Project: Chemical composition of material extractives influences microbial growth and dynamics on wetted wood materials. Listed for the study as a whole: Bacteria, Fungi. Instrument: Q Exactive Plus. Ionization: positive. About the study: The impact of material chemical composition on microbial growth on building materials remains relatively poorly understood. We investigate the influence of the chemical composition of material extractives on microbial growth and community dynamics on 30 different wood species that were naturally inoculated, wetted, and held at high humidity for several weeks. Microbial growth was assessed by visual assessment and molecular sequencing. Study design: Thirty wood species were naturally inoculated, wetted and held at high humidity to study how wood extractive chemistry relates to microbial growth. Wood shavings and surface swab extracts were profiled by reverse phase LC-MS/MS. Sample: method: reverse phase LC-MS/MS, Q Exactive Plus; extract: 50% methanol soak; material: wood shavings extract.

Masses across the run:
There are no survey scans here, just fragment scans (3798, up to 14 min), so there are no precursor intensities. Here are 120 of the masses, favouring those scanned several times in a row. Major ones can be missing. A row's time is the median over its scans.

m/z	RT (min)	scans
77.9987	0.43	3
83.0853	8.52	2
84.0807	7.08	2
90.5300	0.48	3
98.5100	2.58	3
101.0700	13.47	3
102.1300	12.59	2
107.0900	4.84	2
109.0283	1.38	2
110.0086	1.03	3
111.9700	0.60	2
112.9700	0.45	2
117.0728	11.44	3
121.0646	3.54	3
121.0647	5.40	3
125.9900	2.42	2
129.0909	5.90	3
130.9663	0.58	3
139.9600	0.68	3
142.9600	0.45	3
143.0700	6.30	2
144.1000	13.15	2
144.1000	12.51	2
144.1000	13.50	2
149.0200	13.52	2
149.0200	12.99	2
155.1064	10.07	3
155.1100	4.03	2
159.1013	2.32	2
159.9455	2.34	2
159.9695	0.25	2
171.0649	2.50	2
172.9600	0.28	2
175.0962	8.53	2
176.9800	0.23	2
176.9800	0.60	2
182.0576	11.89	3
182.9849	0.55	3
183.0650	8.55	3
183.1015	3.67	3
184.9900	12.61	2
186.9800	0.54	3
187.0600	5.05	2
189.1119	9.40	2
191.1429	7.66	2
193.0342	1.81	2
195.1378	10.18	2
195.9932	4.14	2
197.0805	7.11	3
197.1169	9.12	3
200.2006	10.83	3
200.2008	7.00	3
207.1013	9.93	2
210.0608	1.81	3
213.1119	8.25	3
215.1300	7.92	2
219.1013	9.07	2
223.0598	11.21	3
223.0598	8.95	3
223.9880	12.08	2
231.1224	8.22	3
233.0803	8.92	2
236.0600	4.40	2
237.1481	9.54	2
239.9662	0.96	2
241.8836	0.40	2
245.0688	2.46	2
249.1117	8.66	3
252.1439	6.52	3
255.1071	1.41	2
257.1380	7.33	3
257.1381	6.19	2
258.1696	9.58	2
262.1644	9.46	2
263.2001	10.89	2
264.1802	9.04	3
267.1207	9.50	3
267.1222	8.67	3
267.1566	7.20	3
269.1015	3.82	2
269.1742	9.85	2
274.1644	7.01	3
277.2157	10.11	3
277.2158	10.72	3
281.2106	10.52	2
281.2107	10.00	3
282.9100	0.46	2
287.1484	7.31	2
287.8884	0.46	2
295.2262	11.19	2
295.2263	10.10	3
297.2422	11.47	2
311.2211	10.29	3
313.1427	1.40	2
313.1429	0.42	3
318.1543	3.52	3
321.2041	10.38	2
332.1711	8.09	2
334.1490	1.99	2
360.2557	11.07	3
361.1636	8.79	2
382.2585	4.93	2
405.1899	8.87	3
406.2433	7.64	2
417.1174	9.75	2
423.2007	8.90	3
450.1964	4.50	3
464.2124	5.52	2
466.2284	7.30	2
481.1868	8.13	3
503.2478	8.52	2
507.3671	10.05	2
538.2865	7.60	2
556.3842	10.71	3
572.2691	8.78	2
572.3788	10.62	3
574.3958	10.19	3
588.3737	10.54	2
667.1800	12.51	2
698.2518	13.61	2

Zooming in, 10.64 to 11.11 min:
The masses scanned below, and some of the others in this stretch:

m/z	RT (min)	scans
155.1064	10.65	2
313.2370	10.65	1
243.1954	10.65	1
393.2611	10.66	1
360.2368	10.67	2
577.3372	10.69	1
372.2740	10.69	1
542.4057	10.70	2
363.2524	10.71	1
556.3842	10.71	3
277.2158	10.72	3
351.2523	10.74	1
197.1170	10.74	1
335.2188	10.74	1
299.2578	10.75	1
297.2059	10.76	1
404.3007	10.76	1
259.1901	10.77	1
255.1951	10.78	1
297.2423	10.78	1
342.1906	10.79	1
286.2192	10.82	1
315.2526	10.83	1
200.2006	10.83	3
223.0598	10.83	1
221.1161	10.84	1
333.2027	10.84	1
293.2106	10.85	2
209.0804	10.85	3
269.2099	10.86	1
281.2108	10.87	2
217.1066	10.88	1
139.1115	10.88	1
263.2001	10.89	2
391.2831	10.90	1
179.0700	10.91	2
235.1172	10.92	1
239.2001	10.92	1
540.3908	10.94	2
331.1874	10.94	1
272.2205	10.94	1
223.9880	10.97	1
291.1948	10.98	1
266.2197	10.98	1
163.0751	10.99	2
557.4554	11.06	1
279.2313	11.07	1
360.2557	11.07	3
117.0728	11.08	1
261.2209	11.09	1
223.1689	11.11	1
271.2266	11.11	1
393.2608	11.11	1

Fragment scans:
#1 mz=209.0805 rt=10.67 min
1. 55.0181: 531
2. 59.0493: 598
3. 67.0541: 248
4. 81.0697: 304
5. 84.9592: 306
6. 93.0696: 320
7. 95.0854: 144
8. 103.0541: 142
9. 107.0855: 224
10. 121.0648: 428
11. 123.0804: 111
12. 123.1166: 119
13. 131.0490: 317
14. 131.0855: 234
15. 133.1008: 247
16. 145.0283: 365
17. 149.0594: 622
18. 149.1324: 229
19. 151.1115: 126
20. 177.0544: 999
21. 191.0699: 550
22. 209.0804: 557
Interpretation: Composition C11H13O4+; not identified further. (p = 1.00). Class: Phenols.
Peak formulas, by exact mass: 55.0181 = C3H3O+ loss of C8H10O3; 59.0493 = C3H7O+ loss of C8H6O3; 67.0541 = C5H7+ loss of C6H6O4; 81.0697 = C6H9+ loss of C5H4O4; 93.0696 = C7H9+ loss of C4H4O4; 95.0854 = C7H11+ loss of C4H2O4; 103.0541 = C8H7+ loss of C3H6O4; 107.0855 = C8H11+ loss of C3H2O4; 121.0648 = C8H9O+ loss of C3H4O3; 123.0804 = C8H11O+ loss of C3H2O3; 131.0490 = C9H7O+ loss of C2H6O3; 131.0855 = C10H11+ loss of CH2O4; 145.0283 = C9H5O2+; 149.0594 = C9H9O2+ loss of C2H4O2; 177.0544 = C10H9O3+ loss of CH4O; 191.0699 = C11H11O3+ loss of H2O; 209.0804 = C11H13O4+ (precursor)

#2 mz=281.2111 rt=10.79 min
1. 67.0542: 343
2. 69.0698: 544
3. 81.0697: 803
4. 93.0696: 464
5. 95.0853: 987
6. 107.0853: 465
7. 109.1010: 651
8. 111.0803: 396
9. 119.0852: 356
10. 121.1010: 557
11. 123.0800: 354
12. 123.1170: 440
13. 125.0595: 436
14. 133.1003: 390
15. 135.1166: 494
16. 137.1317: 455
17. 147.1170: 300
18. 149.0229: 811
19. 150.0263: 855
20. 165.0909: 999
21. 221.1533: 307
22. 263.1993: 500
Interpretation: Composition C17H29O3+; not identified further. (p = 1.00).
Peak formulas, by exact mass: 67.0542 = C5H7+; 69.0698 = C5H9+; 81.0697 = C6H9+; 93.0696 = C7H9+ loss of C10H20O3; 95.0853 = C7H11+ loss of C10H18O3; 107.0853 = C8H11+ loss of C9H18O3; 109.1010 = C8H13+ loss of C9H16O3; 111.0803 = C7H11O+ loss of C10H18O2; 119.0852 = C9H11+ loss of C8H18O3; 121.1010 = C9H13+ loss of C8H16O3; 123.0800 = C8H11O+ loss of C9H18O2; 123.1170 = C9H15+ loss of C8H14O3; 125.0595 = C7H9O2+ loss of C10H20O; 133.1003 = C10H13+ loss of C7H16O3; 135.1166 = C10H15+ loss of C7H14O3; 137.1317 = C10H17+ loss of C7H12O3; 147.1170 = C11H15+ loss of C6H14O3; 165.0909 = C10H13O2+ loss of C7H16O; 221.1533 = C14H21O2+ loss of C3H8O; 263.1993 = C17H27O2+ loss of H2O

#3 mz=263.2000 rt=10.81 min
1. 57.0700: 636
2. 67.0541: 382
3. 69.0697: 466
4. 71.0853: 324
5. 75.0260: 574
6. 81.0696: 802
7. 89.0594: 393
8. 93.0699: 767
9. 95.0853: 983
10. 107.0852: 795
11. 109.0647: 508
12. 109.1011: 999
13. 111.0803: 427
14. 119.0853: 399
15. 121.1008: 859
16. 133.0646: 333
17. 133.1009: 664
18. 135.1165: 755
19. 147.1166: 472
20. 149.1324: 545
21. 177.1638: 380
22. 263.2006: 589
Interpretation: Composition C17H27O2+; not identified further. (p = 1.00).
Peak formulas, by exact mass: 57.0700 = C4H9+; 67.0541 = C5H7+ loss of C12H20O2; 69.0697 = C5H9+ loss of C12H18O2; 71.0853 = C5H11+ loss of C12H16O2; 81.0696 = C6H9+ loss of C11H18O2; 93.0699 = C7H9+ loss of C10H18O2; 95.0853 = C7H11+ loss of C10H16O2; 107.0852 = C8H11+ loss of C9H16O2; 109.0647 = C7H9O+ loss of C10H18O; 109.1011 = C8H13+ loss of C9H14O2; 111.0803 = C7H11O+ loss of C10H16O; 119.0853 = C9H11+ loss of C8H16O2; 121.1008 = C9H13+ loss of C8H14O2; 133.0646 = C9H9O+ loss of C8H18O; 133.1009 = C10H13+ loss of C7H14O2; 135.1165 = C10H15+ loss of C7H12O2; 147.1166 = C11H15+ loss of C6H12O2; 149.1324 = C11H17+ loss of C6H10O2; 177.1638 = C13H21+ loss of C4H6O2; 263.2006 = C17H27O2+ (precursor)

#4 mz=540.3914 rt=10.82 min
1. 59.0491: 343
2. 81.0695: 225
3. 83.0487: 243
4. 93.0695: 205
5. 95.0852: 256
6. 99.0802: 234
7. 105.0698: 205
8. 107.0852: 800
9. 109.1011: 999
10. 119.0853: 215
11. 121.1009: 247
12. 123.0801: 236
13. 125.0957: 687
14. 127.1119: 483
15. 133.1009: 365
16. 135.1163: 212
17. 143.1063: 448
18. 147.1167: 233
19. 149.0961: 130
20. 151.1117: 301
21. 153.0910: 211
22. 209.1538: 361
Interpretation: Ion formula probably C30H54NO7+. The call may need more than this one scan. (p = 0.63).
Peak formulas, by exact mass: 59.0491 = C3H7O+; 81.0695 = C6H9+; 83.0487 = C5H7O+; 93.0695 = C7H9+; 95.0852 = C7H11+; 99.0802 = C6H11O+; 105.0698 = C8H9+; 107.0852 = C8H11+; 109.1011 = C8H13+; 119.0853 = C9H11+; 121.1009 = C9H13+; 123.0801 = C8H11O+; 125.0957 = C8H13O+; 127.1119 = C8H15O+; 133.1009 = C10H13+; 135.1163 = C10H15+; 143.1063 = C8H15O2+; 147.1167 = C11H15+; 149.0961 = C10H13O+; 151.1117 = C10H15O+; 153.0910 = C9H13O2+; 209.1538 = C13H21O2+

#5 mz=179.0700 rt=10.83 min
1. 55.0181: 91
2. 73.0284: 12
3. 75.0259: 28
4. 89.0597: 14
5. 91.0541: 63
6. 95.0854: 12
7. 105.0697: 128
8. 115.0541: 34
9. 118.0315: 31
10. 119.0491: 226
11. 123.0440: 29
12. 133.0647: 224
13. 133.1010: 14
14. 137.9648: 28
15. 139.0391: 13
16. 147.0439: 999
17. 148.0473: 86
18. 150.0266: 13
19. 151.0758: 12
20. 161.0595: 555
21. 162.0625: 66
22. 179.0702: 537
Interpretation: Level 2: Coniferyl aldehyde | C10H10O3 | [M+H]+ | COc1cc(C=CC=O)ccc1O. Class: Phenols.
Peak formulas, by exact mass: 55.0181 = C3H3O+ loss of C7H8O2; 91.0541 = C7H7+ benzyl/tropylium; 105.0697 = C8H9+ loss of C2H2O3; 119.0491 = C8H7O+ loss of C2H4O2; 123.0440 = C7H7O2+ (piece *c1ccc(O)c(OC)c1); 133.0647 = C9H9O+ loss of CH2O2; 147.0439 = C9H7O2+ coumaroyl acylium; 151.0758 = C9H11O2+ loss of CO; 161.0595 = C10H9O2+ loss of H2O; 179.0702 = C10H11O3+ (precursor)

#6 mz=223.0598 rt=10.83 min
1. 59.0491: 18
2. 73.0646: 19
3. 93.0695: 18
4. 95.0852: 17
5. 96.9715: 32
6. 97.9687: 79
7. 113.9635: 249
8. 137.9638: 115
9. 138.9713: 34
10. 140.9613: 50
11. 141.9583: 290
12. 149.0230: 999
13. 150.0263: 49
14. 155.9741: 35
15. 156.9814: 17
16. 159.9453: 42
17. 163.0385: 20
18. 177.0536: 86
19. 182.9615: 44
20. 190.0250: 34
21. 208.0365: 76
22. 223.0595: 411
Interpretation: Ion C11H11O5+, likely [M+H]+ of C11H10O5; structure open. (p = 0.77).
Ranked candidates for C11H10O5 [M+H]+: ethyl 2-(1,3-benzodioxol-5-yl)-2-oxoacetate, CCOC(=O)C(=O)c1ccc2c(c1)OCO2: 0.08; 2-(2-oxopropoxycarbonyl)benzoic acid, CC(=O)COC(=O)c1ccccc1C(=O)O: 0.07; 2-(oxiran-2-ylmethoxycarbonyl)benzoic acid, O=C(O)c1ccccc1C(=O)OCC1CO1: 0.04; something else: 0.81
Peak formulas, by exact mass: 149.0230 = C8H5O3+ loss of C3H6O2; 177.0536 = C10H9O3+ loss of CH2O2; 223.0595 = C11H11O5+ (precursor)

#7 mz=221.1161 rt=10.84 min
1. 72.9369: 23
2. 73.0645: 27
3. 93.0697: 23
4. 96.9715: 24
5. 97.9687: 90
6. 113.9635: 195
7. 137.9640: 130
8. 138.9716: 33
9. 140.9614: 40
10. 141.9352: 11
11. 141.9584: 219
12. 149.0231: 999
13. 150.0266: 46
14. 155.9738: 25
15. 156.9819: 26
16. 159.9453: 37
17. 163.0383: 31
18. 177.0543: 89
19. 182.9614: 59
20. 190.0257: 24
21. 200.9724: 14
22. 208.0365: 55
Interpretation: Ion formula probably C13H17O3+. (p = 0.55).
Peak formulas, by exact mass: 149.0231 = C8H5O3+ loss of C5H12; 177.0543 = C10H9O3+ loss of C3H8

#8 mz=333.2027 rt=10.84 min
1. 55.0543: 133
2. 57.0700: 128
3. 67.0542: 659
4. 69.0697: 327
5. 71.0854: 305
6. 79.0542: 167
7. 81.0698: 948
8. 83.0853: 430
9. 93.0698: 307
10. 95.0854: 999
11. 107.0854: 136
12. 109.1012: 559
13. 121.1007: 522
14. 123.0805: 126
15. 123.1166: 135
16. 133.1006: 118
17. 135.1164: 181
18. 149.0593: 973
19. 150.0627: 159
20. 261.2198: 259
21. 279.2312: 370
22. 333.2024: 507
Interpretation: Ion formula probably C18H30NaO4+. (p = 0.56).
Peak formulas, by exact mass: 55.0543 = C4H7+; 57.0700 = C4H9+; 67.0542 = C5H7+; 69.0697 = C5H9+; 71.0854 = C5H11+; 79.0542 = C6H7+; 81.0698 = C6H9+; 83.0853 = C6H11+; 93.0698 = C7H9+; 95.0854 = C7H11+; 107.0854 = C8H11+; 109.1012 = C8H13+; 121.1007 = C9H13+; 123.0805 = C8H11O+; 123.1166 = C9H15+; 133.1006 = C10H13+; 135.1164 = C10H15+ loss of C8H15NaO4; 149.0593 = C9H9O2+; 333.2024 = C18H30NaO4+ (precursor)

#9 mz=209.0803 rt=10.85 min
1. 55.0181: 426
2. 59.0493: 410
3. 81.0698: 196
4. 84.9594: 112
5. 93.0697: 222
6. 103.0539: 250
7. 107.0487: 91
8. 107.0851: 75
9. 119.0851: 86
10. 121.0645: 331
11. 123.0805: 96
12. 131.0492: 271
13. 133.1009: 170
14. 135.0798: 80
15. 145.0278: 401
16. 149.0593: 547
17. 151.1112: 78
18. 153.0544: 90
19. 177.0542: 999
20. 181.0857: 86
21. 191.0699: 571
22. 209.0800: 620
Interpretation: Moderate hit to Sinapaldehyde, COc1cc(C=CC=O)cc(OC)c1O; C11H12O4 as [M+H]+. The formula is firmer than the structure. Belongs to Phenols.
Peak formulas, by exact mass: 55.0181 = C3H3O+ loss of C8H10O3; 93.0697 = C7H9+ loss of C4H4O4; 103.0539 = C8H7+ loss of C3H6O4; 107.0487 = C7H7O+ loss of C4H6O3; 121.0645 = C8H9O+ loss of C3H4O3; 131.0492 = C9H7O+ loss of C2H6O3; 145.0278 = C9H5O2+; 149.0593 = C9H9O2+ loss of C2H4O2; 153.0544 = C8H9O3+ loss of C3H4O; 177.0542 = C10H9O3+ loss of CH4O; 191.0699 = C11H11O3+ loss of H2O; 209.0800 = C11H13O4+ (precursor)

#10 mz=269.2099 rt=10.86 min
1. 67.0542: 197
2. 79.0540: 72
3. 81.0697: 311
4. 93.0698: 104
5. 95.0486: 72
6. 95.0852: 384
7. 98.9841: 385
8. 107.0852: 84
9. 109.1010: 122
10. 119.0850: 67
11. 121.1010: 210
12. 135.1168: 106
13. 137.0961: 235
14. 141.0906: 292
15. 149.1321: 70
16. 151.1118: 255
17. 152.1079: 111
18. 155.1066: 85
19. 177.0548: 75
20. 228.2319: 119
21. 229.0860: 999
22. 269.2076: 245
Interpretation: Ion formula probably C16H29O3+. (p = 0.75).
Peak formulas, by exact mass: 67.0542 = C5H7+; 79.0540 = C6H7+ loss of C10H22O3; 81.0697 = C6H9+ loss of C10H20O3; 93.0698 = C7H9+ loss of C9H20O3; 95.0486 = C6H7O+ loss of C10H22O2; 95.0852 = C7H11+ loss of C9H18O3; 107.0852 = C8H11+ loss of C8H18O3; 109.1010 = C8H13+ loss of C8H16O3; 119.0850 = C9H11+; 121.1010 = C9H13+ loss of C7H16O3; 135.1168 = C10H15+ loss of C6H14O3; 137.0961 = C9H13O+ loss of C7H16O2; 141.0906 = C8H13O2+ loss of C8H16O; 149.1321 = C11H17+ loss of C5H12O3; 151.1118 = C10H15O+ loss of C6H14O2; 155.1066 = C9H15O2+ loss of C7H14O; 269.2076 = C16H29O3+ (precursor)

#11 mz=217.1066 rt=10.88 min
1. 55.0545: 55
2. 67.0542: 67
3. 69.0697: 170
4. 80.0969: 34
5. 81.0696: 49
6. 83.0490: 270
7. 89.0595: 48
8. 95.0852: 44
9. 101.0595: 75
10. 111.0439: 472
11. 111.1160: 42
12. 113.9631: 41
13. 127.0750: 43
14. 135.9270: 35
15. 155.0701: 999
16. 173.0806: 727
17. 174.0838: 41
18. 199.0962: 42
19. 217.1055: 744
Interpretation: Composition C10H17O5+; not identified further. (p = 0.93).
Peak formulas, by exact mass: 55.0545 = C4H7+ loss of C6H10O5; 67.0542 = C5H7+ loss of C5H10O5; 69.0697 = C5H9+ loss of C5H8O5; 81.0696 = C6H9+ loss of C4H8O5; 83.0490 = C5H7O+ loss of C5H10O4; 89.0595 = C4H9O2+ loss of C6H8O3; 95.0852 = C7H11+ loss of C3H6O5; 101.0595 = C5H9O2+ loss of C5H8O3; 111.0439 = C6H7O2+ loss of C4H10O3; 111.1160 = C8H15+ loss of C2H2O5; 127.0750 = C7H11O2+ loss of C3H6O3; 155.0701 = C8H11O3+ loss of C2H6O2; 173.0806 = C8H13O4+ loss of C2H4O; 199.0962 = C10H15O4+ loss of H2O; 217.1055 = C10H17O5+ (precursor)

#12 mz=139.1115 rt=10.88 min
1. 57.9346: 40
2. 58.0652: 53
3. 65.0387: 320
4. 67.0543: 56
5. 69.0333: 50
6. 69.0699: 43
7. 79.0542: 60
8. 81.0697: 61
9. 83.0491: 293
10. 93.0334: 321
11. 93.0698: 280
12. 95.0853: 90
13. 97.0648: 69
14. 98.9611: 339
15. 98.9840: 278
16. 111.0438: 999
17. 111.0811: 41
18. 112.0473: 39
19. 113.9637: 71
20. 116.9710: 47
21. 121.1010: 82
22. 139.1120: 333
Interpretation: Composition C9H15O+; not identified further. Much of the strong signal is not assigned to this ion.

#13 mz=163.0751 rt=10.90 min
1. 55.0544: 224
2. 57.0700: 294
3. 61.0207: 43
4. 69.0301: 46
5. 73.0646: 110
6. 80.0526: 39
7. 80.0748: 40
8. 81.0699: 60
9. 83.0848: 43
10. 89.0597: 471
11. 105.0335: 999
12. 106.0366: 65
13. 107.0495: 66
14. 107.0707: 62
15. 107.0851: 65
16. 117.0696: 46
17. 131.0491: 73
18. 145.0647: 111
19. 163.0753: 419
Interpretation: Composition C10H11O2+; not identified further. (p = 1.00).
Peak formulas, by exact mass: 55.0544 = C4H7+ loss of C6H4O2; 81.0699 = C6H9+ loss of C4H2O2; 105.0335 = C7H5O+ loss of C3H6O; 107.0495 = C7H7O+ loss of C3H4O; 107.0851 = C8H11+ loss of C2O2; 117.0696 = C9H9+ loss of CH2O2; 131.0491 = C9H7O+ loss of CH4O; 145.0647 = C10H9O+ loss of H2O; 163.0753 = C10H11O2+ (precursor)

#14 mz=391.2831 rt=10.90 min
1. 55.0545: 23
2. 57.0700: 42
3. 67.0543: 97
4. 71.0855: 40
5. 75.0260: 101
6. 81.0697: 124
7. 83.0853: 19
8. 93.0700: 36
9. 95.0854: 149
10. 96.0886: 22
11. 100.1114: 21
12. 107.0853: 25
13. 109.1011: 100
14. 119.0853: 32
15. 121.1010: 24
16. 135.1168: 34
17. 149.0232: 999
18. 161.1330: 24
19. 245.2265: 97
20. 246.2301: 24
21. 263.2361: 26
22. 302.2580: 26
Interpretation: Ion C24H39O4+, likely [M+H]+ of C24H38O4; structure open. (p = 0.85).
Ranked candidates for C24H38O4 [M+H]+: Dioctyl Phthalate, CCCCCCCCOC(=O)c1ccccc1C(=O)OCCCCCCCC: 0.11; something else: 0.89
Peak formulas, by exact mass: 57.0700 = C4H9+; 67.0543 = C5H7+; 71.0855 = C5H11+; 81.0697 = C6H9+; 95.0854 = C7H11+; 109.1011 = C8H13+; 149.0232 = C8H5O3+; 245.2265 = C18H29+ loss of C6H10O4

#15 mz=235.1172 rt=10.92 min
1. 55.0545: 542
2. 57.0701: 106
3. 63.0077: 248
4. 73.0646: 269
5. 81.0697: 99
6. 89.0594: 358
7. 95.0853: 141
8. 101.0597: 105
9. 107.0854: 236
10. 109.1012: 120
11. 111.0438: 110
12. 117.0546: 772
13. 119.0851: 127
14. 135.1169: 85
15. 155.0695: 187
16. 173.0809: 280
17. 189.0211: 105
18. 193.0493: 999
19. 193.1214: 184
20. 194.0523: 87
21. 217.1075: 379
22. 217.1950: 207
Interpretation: Ion C10H19O6+, likely [M+H]+ of C10H18O6; structure open. (p = 0.96).
Peak formulas, by exact mass: 55.0545 = C4H7+ loss of C6H12O6; 57.0701 = C4H9+ loss of C6H10O6; 63.0077 = CH3O3+ loss of C9H16O3; 73.0646 = C4H9O+ loss of C6H10O5; 81.0697 = C6H9+ loss of C4H10O6; 89.0594 = C4H9O2+ loss of C6H10O4; 95.0853 = C7H11+ loss of C3H8O6; 101.0597 = C5H9O2+ loss of C5H10O4; 107.0854 = C8H11+; 109.1012 = C8H13+ loss of C2H6O6; 111.0438 = C6H7O2+; 117.0546 = C5H9O3+ loss of C5H10O3; 119.0851 = C9H11+; 155.0695 = C8H11O3+; 173.0809 = C8H13O4+ loss of C2H6O2; 217.1075 = C10H17O5+ loss of H2O

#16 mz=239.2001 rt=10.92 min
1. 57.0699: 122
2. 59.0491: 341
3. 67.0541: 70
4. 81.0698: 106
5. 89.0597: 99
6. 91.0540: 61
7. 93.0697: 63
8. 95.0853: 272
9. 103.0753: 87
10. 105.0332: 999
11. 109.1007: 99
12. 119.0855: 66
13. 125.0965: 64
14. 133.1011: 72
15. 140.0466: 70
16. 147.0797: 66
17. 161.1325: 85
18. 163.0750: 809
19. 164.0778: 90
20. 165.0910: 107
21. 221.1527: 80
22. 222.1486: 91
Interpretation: Ion C15H27O2+, likely [M+H]+ of C15H26O2; structure open.

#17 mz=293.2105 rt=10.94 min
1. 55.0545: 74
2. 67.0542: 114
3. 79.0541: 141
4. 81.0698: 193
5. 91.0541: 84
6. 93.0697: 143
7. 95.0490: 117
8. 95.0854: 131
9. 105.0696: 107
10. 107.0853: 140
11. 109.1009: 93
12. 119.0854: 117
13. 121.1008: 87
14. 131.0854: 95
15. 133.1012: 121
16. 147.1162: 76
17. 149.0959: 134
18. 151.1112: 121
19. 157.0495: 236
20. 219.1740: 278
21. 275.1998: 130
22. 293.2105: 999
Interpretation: Composition C18H29O3+; not identified further. (p = 1.00).
Peak formulas, by exact mass: 55.0545 = C4H7+; 67.0542 = C5H7+; 79.0541 = C6H7+; 81.0698 = C6H9+; 91.0541 = C7H7+; 93.0697 = C7H9+; 95.0490 = C6H7O+ loss of C12H22O2; 95.0854 = C7H11+ loss of C11H18O3; 105.0696 = C8H9+ loss of C10H20O3; 107.0853 = C8H11+ loss of C10H18O3; 109.1009 = C8H13+ loss of C10H16O3; 119.0854 = C9H11+ loss of C9H18O3; 121.1008 = C9H13+ loss of C9H16O3; 131.0854 = C10H11+ loss of C8H18O3; 133.1012 = C10H13+ loss of C8H16O3; 147.1162 = C11H15+ loss of C7H14O3; 149.0959 = C10H13O+ loss of C8H16O2; 151.1112 = C10H15O+ loss of C8H14O2; 219.1740 = C15H23O+ loss of C3H6O2; 275.1998 = C18H27O2+ loss of H2O; 293.2105 = C18H29O3+ (precursor)

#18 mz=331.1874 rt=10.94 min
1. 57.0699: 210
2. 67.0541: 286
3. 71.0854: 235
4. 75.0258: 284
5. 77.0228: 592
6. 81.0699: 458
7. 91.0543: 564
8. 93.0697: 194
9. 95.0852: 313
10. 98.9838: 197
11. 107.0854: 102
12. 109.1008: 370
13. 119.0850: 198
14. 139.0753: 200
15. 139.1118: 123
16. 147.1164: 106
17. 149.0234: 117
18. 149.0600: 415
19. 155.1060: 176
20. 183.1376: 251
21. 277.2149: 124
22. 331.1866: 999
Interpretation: Ion formula probably C18H28NaO4+. (p = 0.87).
Peak formulas, by exact mass: 57.0699 = C4H9+; 67.0541 = C5H7+; 71.0854 = C5H11+; 77.0228 = C2H5O3+; 81.0699 = C6H9+; 91.0543 = C7H7+; 93.0697 = C7H9+; 95.0852 = C7H11+; 107.0854 = C8H11+; 109.1008 = C8H13+; 119.0850 = C9H11+; 139.0753 = C8H11O2+ loss of C10H17NaO2; 139.1118 = C9H15O+ loss of C9H13NaO3; 147.1164 = C11H15+ loss of C7H13NaO4; 149.0234 = C8H5O3+; 149.0600 = C9H9O2+ loss of C9H19NaO2; 155.1060 = C9H15O2+ loss of C9H13NaO2; 183.1376 = C11H19O2+ loss of C7H9NaO2; 331.1866 = C18H28NaO4+ (precursor)

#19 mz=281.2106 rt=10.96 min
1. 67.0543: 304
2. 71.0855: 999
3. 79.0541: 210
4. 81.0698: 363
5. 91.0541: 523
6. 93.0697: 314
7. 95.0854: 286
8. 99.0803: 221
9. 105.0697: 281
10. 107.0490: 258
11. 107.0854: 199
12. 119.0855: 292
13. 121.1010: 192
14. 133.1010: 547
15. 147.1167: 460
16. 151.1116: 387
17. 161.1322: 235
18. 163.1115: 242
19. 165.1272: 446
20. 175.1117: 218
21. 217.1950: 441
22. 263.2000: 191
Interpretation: Tentatively the lipid FA 17:3;O (C17H28O3, [M+H]+). (p = 0.60).
Peak formulas, by exact mass: 67.0543 = C5H7+; 71.0855 = C5H11+; 79.0541 = C6H7+; 81.0698 = C6H9+; 91.0541 = C7H7+ loss of C10H22O3; 93.0697 = C7H9+ loss of C10H20O3; 95.0854 = C7H11+ loss of C10H18O3; 99.0803 = C6H11O+ loss of C11H18O2; 105.0697 = C8H9+ loss of C9H20O3; 107.0490 = C7H7O+ loss of C10H22O2; 107.0854 = C8H11+ loss of C9H18O3; 119.0855 = C9H11+ loss of C8H18O3; 121.1010 = C9H13+ loss of C8H16O3; 133.1010 = C10H13+ loss of C7H16O3; 147.1167 = C11H15+ loss of C6H14O3; 151.1116 = C10H15O+ loss of C7H14O2; 161.1322 = C12H17+ loss of C5H12O3; 163.1115 = C11H15O+ loss of C6H14O2; 165.1272 = C11H17O+ loss of C6H12O2; 217.1950 = C16H25+ loss of CH2O2 + H2O; 263.2000 = C17H27O2+ loss of H2O

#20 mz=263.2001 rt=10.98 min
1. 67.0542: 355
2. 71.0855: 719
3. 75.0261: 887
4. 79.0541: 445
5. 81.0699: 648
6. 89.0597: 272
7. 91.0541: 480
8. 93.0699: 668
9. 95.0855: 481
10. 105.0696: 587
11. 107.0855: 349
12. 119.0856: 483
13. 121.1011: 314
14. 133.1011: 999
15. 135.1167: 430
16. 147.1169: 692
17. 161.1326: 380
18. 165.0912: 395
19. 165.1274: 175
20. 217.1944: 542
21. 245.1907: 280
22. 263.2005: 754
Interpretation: Elutes with scan 19, and together they fit one molecule, C17H28O3, as [M+H]+ there and [M+H-H2O]+ here. That would make the ion C17H27O2+.
Peak formulas, by exact mass: 67.0542 = C5H7+ loss of C12H20O2; 71.0855 = C5H11+ loss of C12H16O2; 79.0541 = C6H7+ loss of C11H20O2; 81.0699 = C6H9+ loss of C11H18O2; 91.0541 = C7H7+ loss of C10H20O2; 93.0699 = C7H9+ loss of C10H18O2; 95.0855 = C7H11+ loss of C10H16O2; 105.0696 = C8H9+ loss of C9H18O2; 107.0855 = C8H11+ loss of C9H16O2; 119.0856 = C9H11+ loss of C8H16O2; 121.1011 = C9H13+ loss of C8H14O2; 133.1011 = C10H13+ loss of C7H14O2; 135.1167 = C10H15+ loss of C7H12O2; 147.1169 = C11H15+ loss of C6H12O2; 161.1326 = C12H17+ loss of C5H10O2; 165.0912 = C10H13O2+ loss of C7H14; 165.1274 = C11H17O+ loss of C6H10O; 217.1944 = C16H25+ loss of CH2O2; 245.1907 = C17H25O+ loss of H2O; 263.2005 = C17H27O2+ (precursor)

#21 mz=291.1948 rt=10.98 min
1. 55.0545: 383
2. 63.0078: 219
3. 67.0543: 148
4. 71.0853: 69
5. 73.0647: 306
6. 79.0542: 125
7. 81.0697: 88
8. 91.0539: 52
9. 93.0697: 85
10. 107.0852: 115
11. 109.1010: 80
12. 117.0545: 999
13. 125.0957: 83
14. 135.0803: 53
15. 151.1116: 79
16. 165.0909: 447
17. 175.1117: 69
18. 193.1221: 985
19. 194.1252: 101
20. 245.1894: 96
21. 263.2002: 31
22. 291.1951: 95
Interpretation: Composition C18H27O3+; not identified further. (p = 0.94).
Peak formulas, by exact mass: 55.0545 = C4H7+; 63.0078 = CH3O3+; 67.0543 = C5H7+; 71.0853 = C5H11+; 73.0647 = C4H9O+; 79.0542 = C6H7+; 81.0697 = C6H9+; 91.0539 = C7H7+; 93.0697 = C7H9+ loss of C11H18O3; 107.0852 = C8H11+ loss of C10H16O3; 109.1010 = C8H13+ loss of C10H14O3; 117.0545 = C5H9O3+ loss of C13H18; 125.0957 = C8H13O+ loss of C10H14O2; 135.0803 = C9H11O+ loss of C9H16O2; 151.1116 = C10H15O+ loss of C8H12O2; 165.0909 = C10H13O2+ loss of C8H14O; 175.1117 = C12H15O+ loss of C6H12O2; 193.1221 = C12H17O2+ loss of C6H10O; 245.1894 = C17H25O+ loss of CH2O2; 291.1951 = C18H27O3+ (precursor)

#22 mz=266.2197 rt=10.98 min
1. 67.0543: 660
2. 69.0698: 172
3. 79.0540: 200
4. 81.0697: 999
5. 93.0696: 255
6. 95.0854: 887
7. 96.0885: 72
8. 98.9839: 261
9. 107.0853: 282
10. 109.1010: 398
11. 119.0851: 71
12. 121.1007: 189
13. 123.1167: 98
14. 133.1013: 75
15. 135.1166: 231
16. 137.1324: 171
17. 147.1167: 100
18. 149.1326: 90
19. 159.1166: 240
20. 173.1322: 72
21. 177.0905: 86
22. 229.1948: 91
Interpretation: By mass alone: 69.0698 C5H9+.

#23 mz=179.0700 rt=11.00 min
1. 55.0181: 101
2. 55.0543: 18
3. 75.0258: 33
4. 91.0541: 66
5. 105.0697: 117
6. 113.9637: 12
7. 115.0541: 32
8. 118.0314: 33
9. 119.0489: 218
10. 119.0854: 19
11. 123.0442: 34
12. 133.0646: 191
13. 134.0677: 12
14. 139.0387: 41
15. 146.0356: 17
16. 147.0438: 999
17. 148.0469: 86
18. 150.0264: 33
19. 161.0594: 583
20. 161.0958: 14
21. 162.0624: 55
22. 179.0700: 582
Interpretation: Putatively Coniferyl aldehyde (C10H10O3, [M+H]+): COc1cc(C=CC=O)ccc1O Regioisomers cannot be ruled out by MS2. (Benzenoids / Phenols).
Peak formulas, by exact mass: 55.0181 = C3H3O+ loss of C7H8O2; 91.0541 = C7H7+ benzyl/tropylium; 105.0697 = C8H9+ loss of C2H2O3; 115.0541 = C9H7+ loss of CH2O2 + H2O; 119.0489 = C8H7O+ loss of C2H4O2; 123.0442 = C7H7O2+ (piece *c1ccc(O)c(OC)c1); 133.0646 = C9H9O+ loss of CH2O2; 147.0438 = C9H7O2+ coumaroyl acylium; 161.0594 = C10H9O2+ loss of H2O; 179.0700 = C10H11O3+ (precursor)

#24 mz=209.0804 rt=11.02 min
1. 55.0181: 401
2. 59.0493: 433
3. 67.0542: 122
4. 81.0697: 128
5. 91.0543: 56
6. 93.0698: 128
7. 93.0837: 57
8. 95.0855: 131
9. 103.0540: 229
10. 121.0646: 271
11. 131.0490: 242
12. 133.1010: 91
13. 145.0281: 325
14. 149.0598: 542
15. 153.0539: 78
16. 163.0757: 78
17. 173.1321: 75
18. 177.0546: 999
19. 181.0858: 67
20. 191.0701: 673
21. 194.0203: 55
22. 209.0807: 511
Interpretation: C11H12O4, [M+H]+: Sinapaldehyde or an isomer (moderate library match). COc1cc(C=CC=O)cc(OC)c1O. (Benzenoids / Phenols).
Peak formulas, by exact mass: 55.0181 = C3H3O+ loss of C8H10O3; 91.0543 = C7H7+ loss of C4H6O4; 93.0698 = C7H9+ loss of C4H4O4; 103.0540 = C8H7+ loss of C3H6O4; 121.0646 = C8H9O+ loss of C3H4O3; 131.0490 = C9H7O+ loss of C2H6O3; 145.0281 = C9H5O2+; 149.0598 = C9H9O2+ loss of C2H4O2; 153.0539 = C8H9O3+ loss of C3H4O; 177.0546 = C10H9O3+ loss of CH4O; 191.0701 = C11H11O3+ loss of H2O; 209.0807 = C11H13O4+ (precursor)

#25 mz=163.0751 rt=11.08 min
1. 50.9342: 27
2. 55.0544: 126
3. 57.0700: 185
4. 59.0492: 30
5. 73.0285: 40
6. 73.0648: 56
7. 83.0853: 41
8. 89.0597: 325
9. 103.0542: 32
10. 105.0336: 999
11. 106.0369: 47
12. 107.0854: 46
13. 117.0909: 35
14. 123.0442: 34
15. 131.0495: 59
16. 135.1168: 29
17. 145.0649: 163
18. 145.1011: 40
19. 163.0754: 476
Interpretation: Composition C10H11O2+; not identified further. (p = 1.00).
Peak formulas, by exact mass: 55.0544 = C4H7+ loss of C6H4O2; 105.0336 = C7H5O+ loss of C3H6O; 107.0854 = C8H11+ loss of C2O2; 131.0495 = C9H7O+ loss of CH4O; 145.0649 = C10H9O+ loss of H2O; 163.0754 = C10H11O2+ (precursor)

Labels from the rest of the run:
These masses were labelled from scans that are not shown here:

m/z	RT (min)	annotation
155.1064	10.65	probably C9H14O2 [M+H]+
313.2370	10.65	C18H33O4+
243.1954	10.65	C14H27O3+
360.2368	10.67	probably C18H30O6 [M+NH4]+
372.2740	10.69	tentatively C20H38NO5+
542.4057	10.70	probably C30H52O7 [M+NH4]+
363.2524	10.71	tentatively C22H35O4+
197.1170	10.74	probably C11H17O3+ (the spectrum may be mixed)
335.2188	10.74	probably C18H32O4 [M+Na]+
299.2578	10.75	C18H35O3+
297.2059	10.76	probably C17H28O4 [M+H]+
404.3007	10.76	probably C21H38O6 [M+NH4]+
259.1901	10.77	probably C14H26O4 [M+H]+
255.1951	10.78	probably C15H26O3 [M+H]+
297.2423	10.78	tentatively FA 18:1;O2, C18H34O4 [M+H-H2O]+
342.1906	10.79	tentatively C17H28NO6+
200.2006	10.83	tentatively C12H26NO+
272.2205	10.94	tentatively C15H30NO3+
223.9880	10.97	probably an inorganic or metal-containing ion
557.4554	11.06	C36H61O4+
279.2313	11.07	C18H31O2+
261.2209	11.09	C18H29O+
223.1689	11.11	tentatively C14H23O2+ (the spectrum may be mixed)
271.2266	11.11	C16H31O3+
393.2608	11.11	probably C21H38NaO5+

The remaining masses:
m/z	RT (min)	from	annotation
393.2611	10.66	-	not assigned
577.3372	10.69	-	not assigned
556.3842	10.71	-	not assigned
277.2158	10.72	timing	probably [M+H-2H2O]+ of the molecule that gives 335.2188 (C18H32O4)
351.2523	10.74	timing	probably [M+H-2H2O]+ of the molecule that gives 404.3007 (C21H38O6)
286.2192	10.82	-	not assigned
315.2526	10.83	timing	probably [M+H]+ of the molecule that gives 297.2423 (tentatively FA 18:1;O2)
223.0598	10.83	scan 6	probably C11H10O5 [M+H]+
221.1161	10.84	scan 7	tentatively C13H17O3+
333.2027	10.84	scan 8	tentatively C18H30NaO4+
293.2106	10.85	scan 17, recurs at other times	C18H29O3+ (perhaps background, or a peak's tail)
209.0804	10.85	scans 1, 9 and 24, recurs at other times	tentatively Sinapaldehyde or an isomer, C11H12O4 [M+H]+ (perhaps background, or a peak's tail)
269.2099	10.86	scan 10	tentatively C16H29O3+
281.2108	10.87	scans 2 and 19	tentatively FA 17:3;O, C17H28O3 [M+H]+
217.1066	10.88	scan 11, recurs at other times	C10H17O5+ (perhaps background, or a peak's tail)
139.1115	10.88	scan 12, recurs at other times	probably C9H15O+ (the spectrum may be mixed) (perhaps background, or a peak's tail)
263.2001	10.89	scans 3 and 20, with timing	probably [M+H-H2O]+ of the molecule that gives 281.2108 (tentatively FA 17:3;O)
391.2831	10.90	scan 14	probably C24H38O4 [M+H]+
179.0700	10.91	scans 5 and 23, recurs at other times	putatively Coniferyl aldehyde, C10H10O3 [M+H]+ (perhaps background, or a peak's tail)
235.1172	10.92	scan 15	probably C10H18O6 [M+H]+
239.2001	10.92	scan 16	probably C15H26O2 [M+H]+
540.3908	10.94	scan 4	tentatively C30H54NO7+
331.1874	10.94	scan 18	tentatively C18H28NaO4+
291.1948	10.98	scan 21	C18H27O3+
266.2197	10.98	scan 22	not assigned
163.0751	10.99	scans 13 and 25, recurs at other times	C10H11O2+ (perhaps background, or a peak's tail)
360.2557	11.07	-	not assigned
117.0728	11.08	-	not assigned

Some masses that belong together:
- At 10.74 min, 2 masses probably come from one molecule, C18H32O4: 335.2188 [M+Na]+ and 277.2158 [M+H-2H2O]+.
- At 10.76 min, 2 masses probably come from one molecule, C21H38O6: 404.3007 [M+NH4]+ and 351.2523 [M+H-2H2O]+.
- At 10.78 min, 2 masses probably come from one molecule, tentatively FA 18:1;O2 (C18H34O4): 297.2423 [M+H-H2O]+ and 315.2526 [M+H]+.
- At 10.87 min, 2 masses probably come from one molecule, tentatively FA 17:3;O (C17H28O3): 281.2108 [M+H]+ and 263.2001 [M+H-H2O]+.